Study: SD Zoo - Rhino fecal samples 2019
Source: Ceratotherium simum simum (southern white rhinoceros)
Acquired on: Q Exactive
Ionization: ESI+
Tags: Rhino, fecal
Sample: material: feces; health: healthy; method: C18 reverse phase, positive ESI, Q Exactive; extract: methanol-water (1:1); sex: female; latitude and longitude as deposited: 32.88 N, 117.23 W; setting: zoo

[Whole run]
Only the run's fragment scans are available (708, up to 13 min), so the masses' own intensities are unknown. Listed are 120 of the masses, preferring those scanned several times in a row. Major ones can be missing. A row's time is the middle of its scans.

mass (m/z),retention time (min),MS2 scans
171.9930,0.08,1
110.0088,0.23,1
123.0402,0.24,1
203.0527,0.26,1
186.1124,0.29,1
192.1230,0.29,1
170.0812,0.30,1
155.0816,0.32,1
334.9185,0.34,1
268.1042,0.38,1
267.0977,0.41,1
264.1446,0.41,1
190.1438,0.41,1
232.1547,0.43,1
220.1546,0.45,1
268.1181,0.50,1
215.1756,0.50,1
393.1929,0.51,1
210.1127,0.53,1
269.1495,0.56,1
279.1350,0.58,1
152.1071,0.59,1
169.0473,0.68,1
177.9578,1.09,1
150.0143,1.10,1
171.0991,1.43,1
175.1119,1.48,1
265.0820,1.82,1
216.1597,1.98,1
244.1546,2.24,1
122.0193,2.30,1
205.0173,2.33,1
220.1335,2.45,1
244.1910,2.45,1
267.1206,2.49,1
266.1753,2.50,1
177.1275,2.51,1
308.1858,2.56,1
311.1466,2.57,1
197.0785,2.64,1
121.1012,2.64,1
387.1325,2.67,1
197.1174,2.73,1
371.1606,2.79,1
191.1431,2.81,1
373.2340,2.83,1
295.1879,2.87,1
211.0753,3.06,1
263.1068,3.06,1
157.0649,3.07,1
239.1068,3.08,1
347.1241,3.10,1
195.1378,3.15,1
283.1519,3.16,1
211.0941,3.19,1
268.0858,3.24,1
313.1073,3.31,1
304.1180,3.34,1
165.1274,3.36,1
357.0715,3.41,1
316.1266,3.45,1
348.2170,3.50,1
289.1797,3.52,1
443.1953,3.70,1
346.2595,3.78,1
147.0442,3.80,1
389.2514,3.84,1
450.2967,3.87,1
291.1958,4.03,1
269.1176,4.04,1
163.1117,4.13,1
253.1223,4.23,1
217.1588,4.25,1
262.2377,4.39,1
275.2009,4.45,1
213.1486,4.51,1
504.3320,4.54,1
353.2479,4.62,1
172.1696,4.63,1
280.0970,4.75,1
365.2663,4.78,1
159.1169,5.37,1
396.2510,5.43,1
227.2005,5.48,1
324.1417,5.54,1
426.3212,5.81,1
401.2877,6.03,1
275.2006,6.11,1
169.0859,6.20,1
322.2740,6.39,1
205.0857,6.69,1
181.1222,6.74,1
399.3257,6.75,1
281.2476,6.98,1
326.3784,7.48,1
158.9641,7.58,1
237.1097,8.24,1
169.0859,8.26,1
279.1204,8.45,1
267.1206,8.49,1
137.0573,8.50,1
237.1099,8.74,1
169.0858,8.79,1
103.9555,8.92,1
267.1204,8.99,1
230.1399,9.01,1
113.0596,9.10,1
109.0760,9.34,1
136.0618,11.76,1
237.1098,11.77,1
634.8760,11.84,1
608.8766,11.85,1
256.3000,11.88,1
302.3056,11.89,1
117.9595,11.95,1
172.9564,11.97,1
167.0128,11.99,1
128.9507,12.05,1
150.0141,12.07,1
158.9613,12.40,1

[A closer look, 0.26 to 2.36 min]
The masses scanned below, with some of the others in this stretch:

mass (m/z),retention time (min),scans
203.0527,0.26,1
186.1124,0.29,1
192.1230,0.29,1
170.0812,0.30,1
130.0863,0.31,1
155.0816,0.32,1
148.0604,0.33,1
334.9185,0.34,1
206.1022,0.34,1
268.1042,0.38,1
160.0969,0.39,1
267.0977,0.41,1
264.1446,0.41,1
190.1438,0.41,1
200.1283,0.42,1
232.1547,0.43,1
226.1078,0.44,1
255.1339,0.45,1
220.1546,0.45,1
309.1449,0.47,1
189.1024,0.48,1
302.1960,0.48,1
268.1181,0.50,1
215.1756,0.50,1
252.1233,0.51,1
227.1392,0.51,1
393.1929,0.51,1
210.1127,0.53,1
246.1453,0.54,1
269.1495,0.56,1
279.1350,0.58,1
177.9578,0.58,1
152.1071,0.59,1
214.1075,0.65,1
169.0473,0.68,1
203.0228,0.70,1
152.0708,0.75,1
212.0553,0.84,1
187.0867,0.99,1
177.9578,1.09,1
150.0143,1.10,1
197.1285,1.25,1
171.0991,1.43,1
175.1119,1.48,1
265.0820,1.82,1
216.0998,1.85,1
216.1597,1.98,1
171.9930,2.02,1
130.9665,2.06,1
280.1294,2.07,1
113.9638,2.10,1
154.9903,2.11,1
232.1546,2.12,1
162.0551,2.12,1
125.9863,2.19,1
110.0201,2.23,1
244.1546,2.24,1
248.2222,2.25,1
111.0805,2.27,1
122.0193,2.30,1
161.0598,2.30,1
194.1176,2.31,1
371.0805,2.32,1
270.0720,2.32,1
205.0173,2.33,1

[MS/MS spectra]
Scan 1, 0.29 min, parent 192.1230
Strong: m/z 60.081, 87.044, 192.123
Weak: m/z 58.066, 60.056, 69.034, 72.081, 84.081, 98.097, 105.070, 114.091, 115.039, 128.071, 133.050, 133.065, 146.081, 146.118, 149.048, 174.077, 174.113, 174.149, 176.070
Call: The ion is C8H18NO4+. (p = 1.00).
Fragment ions: 58.066 C3H8N+; 60.081 C3H10N+; 69.034 C4H5O+; 72.081 C4H10N+; 84.081 C5H10N+; 87.044 C4H7O2+; 98.097 C6H12N+ loss of C2H6O4; 114.091 C6H12NO+ loss of C2H6O3; 115.039 C5H7O3+; 128.071 C6H10NO2+; 133.050 C5H9O4+ loss of C3H9N; 146.081 C6H12NO3+ loss of C2H6O; 146.118 C7H16NO2+ loss of CH2O2; 174.113 C8H16NO3+ loss of H2O; 192.123 C8H18NO4+ (precursor)

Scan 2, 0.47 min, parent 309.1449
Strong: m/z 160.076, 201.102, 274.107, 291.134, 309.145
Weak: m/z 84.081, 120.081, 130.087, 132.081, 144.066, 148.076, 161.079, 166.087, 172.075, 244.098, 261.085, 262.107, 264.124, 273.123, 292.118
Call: C15H21N2O5+; most likely C15H20N2O5 as [M+H]+. No structure assigned. (p = 0.98). Class: Indoles and derivatives.
Fragment ions: 84.081 C5H10N+; 144.066 C6H10NO3+; 160.076 C10H10NO+; 201.102 C12H13N2O+; 262.107 C14H16NO4+ loss of CH5NO; 274.107 C15H16NO4+ loss of H2O + NH3; 291.134 C15H19N2O4+ loss of H2O; 292.118 C15H18NO5+ loss of NH3; 309.145 C15H21N2O5+ (precursor)

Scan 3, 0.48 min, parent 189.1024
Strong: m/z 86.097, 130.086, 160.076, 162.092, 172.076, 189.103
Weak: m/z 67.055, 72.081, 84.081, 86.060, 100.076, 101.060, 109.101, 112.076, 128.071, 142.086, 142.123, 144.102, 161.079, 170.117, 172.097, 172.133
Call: C11H13N2O+; most likely C11H12N2O as [M+H]+. No structure assigned. (p = 0.89).
Fragment ions: 84.081 C5H10N+; 86.060 C4H8NO+; 112.076 C6H10NO+ loss of C5H3N; 160.076 C10H10NO+ loss of CH3N; 162.092 C10H12NO+ loss of HCN; 172.076 C11H10NO+ loss of NH3; 189.103 C11H13N2O+ (precursor)
Chance of each structure for C11H12N2O [M+H]+: 5-Hydroxytryptoline, Oc1ccc2[nH]c3c(c2c1)CCNC3, p=21%; none of these, p=79%

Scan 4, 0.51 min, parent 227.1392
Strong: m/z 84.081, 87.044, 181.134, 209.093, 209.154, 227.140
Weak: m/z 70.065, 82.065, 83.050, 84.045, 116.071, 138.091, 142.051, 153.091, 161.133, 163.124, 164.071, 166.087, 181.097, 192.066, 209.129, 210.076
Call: C11H19N2O3+; most likely C11H18N2O3 as [M+H]+. No structure assigned. This scan alone may not settle the call. (p = 0.77).
Fragment ions: 70.065 C4H8N+; 82.065 C5H8N+; 83.050 C5H7O+; 84.045 C4H6NO+; 84.081 C5H10N+; 87.044 C4H7O2+; 116.071 C5H10NO2+; 138.091 C8H12NO+ loss of C3H7NO2; 142.051 C6H8NO3+ loss of C5H11N; 153.091 C9H13O2+ loss of C2H6N2O; 163.124 C10H15N2+ loss of CH2O2 + H2O; 164.071 C9H10NO2+; 166.087 C9H12NO2+ loss of C2H7NO; 181.097 C9H13N2O2+ loss of C2H6O; 181.134 C10H17N2O+ loss of CH2O2; 209.129 C11H17N2O2+ loss of H2O; 227.140 C11H19N2O3+ (precursor)

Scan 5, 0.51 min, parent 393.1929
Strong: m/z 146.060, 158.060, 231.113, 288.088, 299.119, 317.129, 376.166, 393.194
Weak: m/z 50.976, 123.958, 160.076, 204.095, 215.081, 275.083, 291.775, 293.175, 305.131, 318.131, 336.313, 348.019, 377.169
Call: Mass differences fit NH3 to 376.166. Candidate ion formulas, none certain: C22H25N4O3+ 0.57. If right, neutral C22H24N4O3, [M+H]+. If C22H25N4O3+: fragments: 376.166 C22H22N3O3+, 317.129 C20H17N2O2+, 299.119 C20H15N2O+, 275.083 C17H11N2O2+, 231.113 C13H15N2O2+, 215.081 C12H11N2O2+, 160.076 C10H10NO+, 158.060 C10H8NO+, 146.060 C9H8NO+. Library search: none.

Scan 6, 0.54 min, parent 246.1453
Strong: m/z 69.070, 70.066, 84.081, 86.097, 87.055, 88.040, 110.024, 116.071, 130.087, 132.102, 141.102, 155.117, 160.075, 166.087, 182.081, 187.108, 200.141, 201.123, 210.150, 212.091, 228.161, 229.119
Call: C10H20N3O4+; most likely C10H19N3O4 as [M+H]+. No structure assigned. (p = 0.94).
Fragment ions: 69.070 C5H9+; 70.066 C4H8N+; 84.081 C5H10N+; 86.097 C5H12N+; 87.055 C3H7N2O+; 88.040 C3H6NO2+; 110.024 C5H4NO2+; 116.071 C5H10NO2+; 130.087 C6H12NO2+; 132.102 C6H14NO2+; 141.102 C7H13N2O+; 155.117 C8H15N2O+ loss of C2H5NO3; 166.087 C9H12NO2+; 182.081 C9H12NO3+; 187.108 C8H15N2O3+ loss of C2H5NO; 201.123 C9H17N2O3+ loss of CH3NO; 229.119 C10H17N2O4+ loss of NH3
Chance of each structure for C10H19N3O4 [M+H]+: Asparaginyl-Isoleucine, CCC(C)C(NC(=O)C(N)CC(N)=O)C(=O)O, p=18%; Asn-Leu, CC(C)CC(NC(=O)C(N)CC(N)=O)C(=O)O, p=4%; none of these, p=78%

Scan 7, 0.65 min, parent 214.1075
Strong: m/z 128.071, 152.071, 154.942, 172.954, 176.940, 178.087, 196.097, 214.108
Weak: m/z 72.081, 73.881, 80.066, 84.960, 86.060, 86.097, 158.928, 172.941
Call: The ion is C10H16NO4+. (p = 0.98).
Fragment ions: 72.081 C4H10N+; 86.060 C4H8NO+; 86.097 C5H12N+; 128.071 C6H10NO2+ loss of C4H6O2; 152.071 C8H10NO2+ loss of C2H6O2; 178.087 C10H12NO2+ loss of 2 H2O; 196.097 C10H14NO3+ loss of H2O; 214.108 C10H16NO4+ (precursor)

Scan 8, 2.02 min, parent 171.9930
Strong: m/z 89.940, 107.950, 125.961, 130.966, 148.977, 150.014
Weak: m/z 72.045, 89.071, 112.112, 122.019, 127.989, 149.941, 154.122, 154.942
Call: Reads as inorganic or metal-containing ion. (p = 0.80)

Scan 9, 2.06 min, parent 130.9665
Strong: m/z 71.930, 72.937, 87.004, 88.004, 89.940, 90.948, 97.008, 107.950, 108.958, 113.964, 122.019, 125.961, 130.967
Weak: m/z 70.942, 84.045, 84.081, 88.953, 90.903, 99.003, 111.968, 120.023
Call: Reads as inorganic or metal-containing ion. (p = 0.80)

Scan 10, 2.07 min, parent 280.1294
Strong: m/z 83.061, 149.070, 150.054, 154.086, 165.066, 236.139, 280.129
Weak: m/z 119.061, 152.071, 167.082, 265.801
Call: Mass differences fit CO2 to 236.139. Candidate ion formulas, none certain: C13H18N3O4+ 0.87. If right, neutral C13H17N3O4, [M+H]+. If C13H18N3O4+: assigned ions: 236.139 C12H18N3O2+, 167.082 C8H11N2O2+, 165.066 C8H9N2O2+, 154.086 C8H12NO2+, 152.071 C8H10NO2+, 150.054 C8H8NO2+, 149.070 C8H9N2O+, 119.061 C7H7N2+, 83.061 C4H7N2+. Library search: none.

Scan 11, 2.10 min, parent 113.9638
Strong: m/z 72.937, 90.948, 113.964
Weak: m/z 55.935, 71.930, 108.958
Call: Reads as inorganic or metal-containing ion. (p = 0.80)

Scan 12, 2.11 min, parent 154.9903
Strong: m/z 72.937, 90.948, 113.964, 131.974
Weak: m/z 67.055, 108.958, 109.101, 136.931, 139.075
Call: Reads as inorganic or metal-containing ion. (p = 0.80)

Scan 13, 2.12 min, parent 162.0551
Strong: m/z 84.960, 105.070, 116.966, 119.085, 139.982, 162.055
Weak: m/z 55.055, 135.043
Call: The ion is C9H8NO2+. This scan alone may not settle the call.

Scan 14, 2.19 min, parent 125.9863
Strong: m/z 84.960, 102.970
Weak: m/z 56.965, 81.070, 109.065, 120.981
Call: Probably not a sample metabolite as such: calcium adduct ion, CaC3H4NO2+. (p = 0.65)

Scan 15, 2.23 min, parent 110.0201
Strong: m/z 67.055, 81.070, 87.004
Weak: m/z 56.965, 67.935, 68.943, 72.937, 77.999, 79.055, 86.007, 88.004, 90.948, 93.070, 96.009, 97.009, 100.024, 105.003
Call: Reads as inorganic or metal-containing ion. This scan alone may not settle the call. (p = 0.90)

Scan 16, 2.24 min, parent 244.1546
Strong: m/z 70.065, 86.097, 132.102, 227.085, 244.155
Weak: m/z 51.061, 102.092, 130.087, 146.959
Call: Ion formula probably C12H22NO4+. (p = 0.78). Class: Carboxylic acids and derivatives.
Fragment ions: 70.065 C4H8N+; 86.097 C5H12N+; 102.092 C5H12NO+; 130.087 C6H12NO2+; 132.102 C6H14NO2+; 244.155 C12H22NO4+ (precursor)

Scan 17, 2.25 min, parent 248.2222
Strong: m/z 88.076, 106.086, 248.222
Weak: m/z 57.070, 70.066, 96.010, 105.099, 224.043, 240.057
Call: C13H30NO3+; most likely C13H29NO3 as [M+H]+. No structure assigned. (p = 0.81). Class: Organonitrogen compounds.
Fragment ions: 57.070 C4H9+; 70.066 C4H8N+; 88.076 C4H10NO+; 106.086 C4H12NO2+; 248.222 C13H30NO3+ (precursor)

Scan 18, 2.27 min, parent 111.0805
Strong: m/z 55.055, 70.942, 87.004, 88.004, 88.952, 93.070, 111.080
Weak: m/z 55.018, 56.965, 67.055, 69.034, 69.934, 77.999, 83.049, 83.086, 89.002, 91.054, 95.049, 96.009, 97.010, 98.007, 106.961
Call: The ion is C7H11O+.

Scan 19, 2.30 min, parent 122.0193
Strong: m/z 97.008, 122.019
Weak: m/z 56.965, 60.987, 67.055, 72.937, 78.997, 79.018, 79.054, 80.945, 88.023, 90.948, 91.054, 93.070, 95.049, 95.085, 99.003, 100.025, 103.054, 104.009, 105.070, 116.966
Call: Mass differences fit H2O to 104.009. Formula: undetermined. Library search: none.

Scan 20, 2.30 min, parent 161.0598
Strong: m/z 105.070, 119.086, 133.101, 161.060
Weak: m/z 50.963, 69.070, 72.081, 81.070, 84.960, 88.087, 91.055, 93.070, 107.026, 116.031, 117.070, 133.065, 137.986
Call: The ion is C10H9O2+.

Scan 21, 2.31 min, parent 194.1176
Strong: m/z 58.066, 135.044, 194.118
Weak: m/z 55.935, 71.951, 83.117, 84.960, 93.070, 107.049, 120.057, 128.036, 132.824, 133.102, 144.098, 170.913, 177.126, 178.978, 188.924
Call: Tentatively (4-carboxyphenyl)methyl-trimethylazanium, C[N+](C)(C)Cc1ccc(C(=O)O)cc1 (C11H16NO2, [M]+). (p = 0.56).
Fragment ions: 58.066 C3H8N+; 107.049 C7H7O+ loss of C4H9NO; 133.102 C10H13+ loss of CH3NO2; 135.044 C8H7O2+ loss of C3H9N; 194.118 C11H16NO2+ (precursor)
Chance of each structure for C11H16NO2 [M]+: (4-carboxyphenyl)methyl-trimethylazanium, C[N+](C)(C)Cc1ccc(C(=O)O)cc1, p=56%; (3-carboxyphenyl)methyl-trimethylazanium, C[N+](C)(C)Cc1cccc(C(=O)O)c1, p=6%; none of these, p=38%

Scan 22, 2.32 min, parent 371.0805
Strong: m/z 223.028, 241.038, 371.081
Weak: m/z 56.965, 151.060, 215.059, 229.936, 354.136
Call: Reads as metal adduct ion. (p = 0.79)

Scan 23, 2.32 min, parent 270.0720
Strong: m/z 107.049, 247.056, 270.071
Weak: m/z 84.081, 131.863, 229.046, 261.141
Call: Small ions: 107.049 C7H7O+, 84.081 C5H10N+. Formula: undetermined. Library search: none.

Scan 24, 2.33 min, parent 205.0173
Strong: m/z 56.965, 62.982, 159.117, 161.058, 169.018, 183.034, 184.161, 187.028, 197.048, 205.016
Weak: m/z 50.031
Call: Probably not a sample metabolite as such: calcium adduct ion, CaC9H9O3+. (p = 0.69)

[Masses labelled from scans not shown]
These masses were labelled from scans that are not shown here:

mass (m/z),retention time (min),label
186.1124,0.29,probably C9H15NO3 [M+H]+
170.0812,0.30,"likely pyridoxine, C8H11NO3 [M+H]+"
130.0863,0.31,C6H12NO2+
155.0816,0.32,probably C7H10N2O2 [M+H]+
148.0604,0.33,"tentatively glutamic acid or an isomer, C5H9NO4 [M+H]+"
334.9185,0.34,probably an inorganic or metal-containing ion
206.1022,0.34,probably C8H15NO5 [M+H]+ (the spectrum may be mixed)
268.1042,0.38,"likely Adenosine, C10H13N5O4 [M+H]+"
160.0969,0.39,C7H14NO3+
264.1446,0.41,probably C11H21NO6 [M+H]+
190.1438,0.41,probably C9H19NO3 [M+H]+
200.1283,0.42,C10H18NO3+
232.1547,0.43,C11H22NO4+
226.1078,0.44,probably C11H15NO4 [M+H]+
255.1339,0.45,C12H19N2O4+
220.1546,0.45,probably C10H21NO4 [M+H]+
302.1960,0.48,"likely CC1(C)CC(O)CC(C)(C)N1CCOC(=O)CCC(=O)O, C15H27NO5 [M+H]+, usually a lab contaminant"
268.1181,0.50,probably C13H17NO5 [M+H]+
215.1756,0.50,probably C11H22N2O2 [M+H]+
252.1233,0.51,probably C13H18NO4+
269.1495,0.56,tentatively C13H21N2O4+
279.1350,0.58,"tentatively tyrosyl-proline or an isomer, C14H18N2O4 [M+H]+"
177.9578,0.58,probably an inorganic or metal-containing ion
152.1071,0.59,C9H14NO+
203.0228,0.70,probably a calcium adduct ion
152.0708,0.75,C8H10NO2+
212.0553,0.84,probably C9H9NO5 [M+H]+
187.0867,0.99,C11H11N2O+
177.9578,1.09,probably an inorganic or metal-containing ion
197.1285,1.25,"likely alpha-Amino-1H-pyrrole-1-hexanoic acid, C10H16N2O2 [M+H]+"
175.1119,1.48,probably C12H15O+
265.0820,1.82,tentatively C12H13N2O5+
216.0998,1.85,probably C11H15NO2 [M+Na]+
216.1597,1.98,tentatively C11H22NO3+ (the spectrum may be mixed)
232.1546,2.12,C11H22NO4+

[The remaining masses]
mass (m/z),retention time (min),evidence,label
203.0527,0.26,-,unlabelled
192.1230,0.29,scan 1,C8H18NO4+
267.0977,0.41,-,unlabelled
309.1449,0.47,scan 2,probably C15H20N2O5 [M+H]+
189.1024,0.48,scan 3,probably C11H12N2O [M+H]+
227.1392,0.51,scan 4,probably C11H18N2O3 [M+H]+
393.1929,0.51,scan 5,unlabelled
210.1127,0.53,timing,probably [M+H-NH3]+ of the molecule that gives 227.1392 (C11H18N2O3)
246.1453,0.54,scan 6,probably C10H19N3O4 [M+H]+
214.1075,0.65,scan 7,C10H16NO4+
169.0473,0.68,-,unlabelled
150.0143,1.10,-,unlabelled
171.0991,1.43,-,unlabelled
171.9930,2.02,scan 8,probably an inorganic or metal-containing ion
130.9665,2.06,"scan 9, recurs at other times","probably an inorganic or metal-containing ion (perhaps background, or a peak's tail)"
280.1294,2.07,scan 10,unlabelled
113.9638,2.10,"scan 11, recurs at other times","probably an inorganic or metal-containing ion (perhaps background, or a peak's tail)"
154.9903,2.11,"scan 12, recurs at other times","probably an inorganic or metal-containing ion (perhaps background, or a peak's tail)"
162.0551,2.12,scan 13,probably C9H8NO2+
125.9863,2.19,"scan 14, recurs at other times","probably a calcium adduct ion (perhaps background, or a peak's tail)"
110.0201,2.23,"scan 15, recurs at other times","probably an inorganic or metal-containing ion (perhaps background, or a peak's tail)"
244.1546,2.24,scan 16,tentatively C12H22NO4+
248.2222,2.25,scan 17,probably C13H29NO3 [M+H]+
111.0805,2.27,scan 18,probably C7H11O+
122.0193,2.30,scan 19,unlabelled
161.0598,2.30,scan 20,probably C10H9O2+
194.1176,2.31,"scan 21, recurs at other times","tentatively (4-carboxyphenyl)methyl-trimethylazanium, C11H16NO2 [M]+, usually a lab contaminant (perhaps background, or a peak's tail)"
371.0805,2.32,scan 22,probably a metal adduct ion
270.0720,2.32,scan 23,unlabelled
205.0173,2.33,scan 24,probably a calcium adduct ion

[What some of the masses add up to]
- At 0.51 min, 2 masses probably come from one molecule, C11H18N2O3: 227.1392 [M+H]+ and 210.1127 [M+H-NH3]+.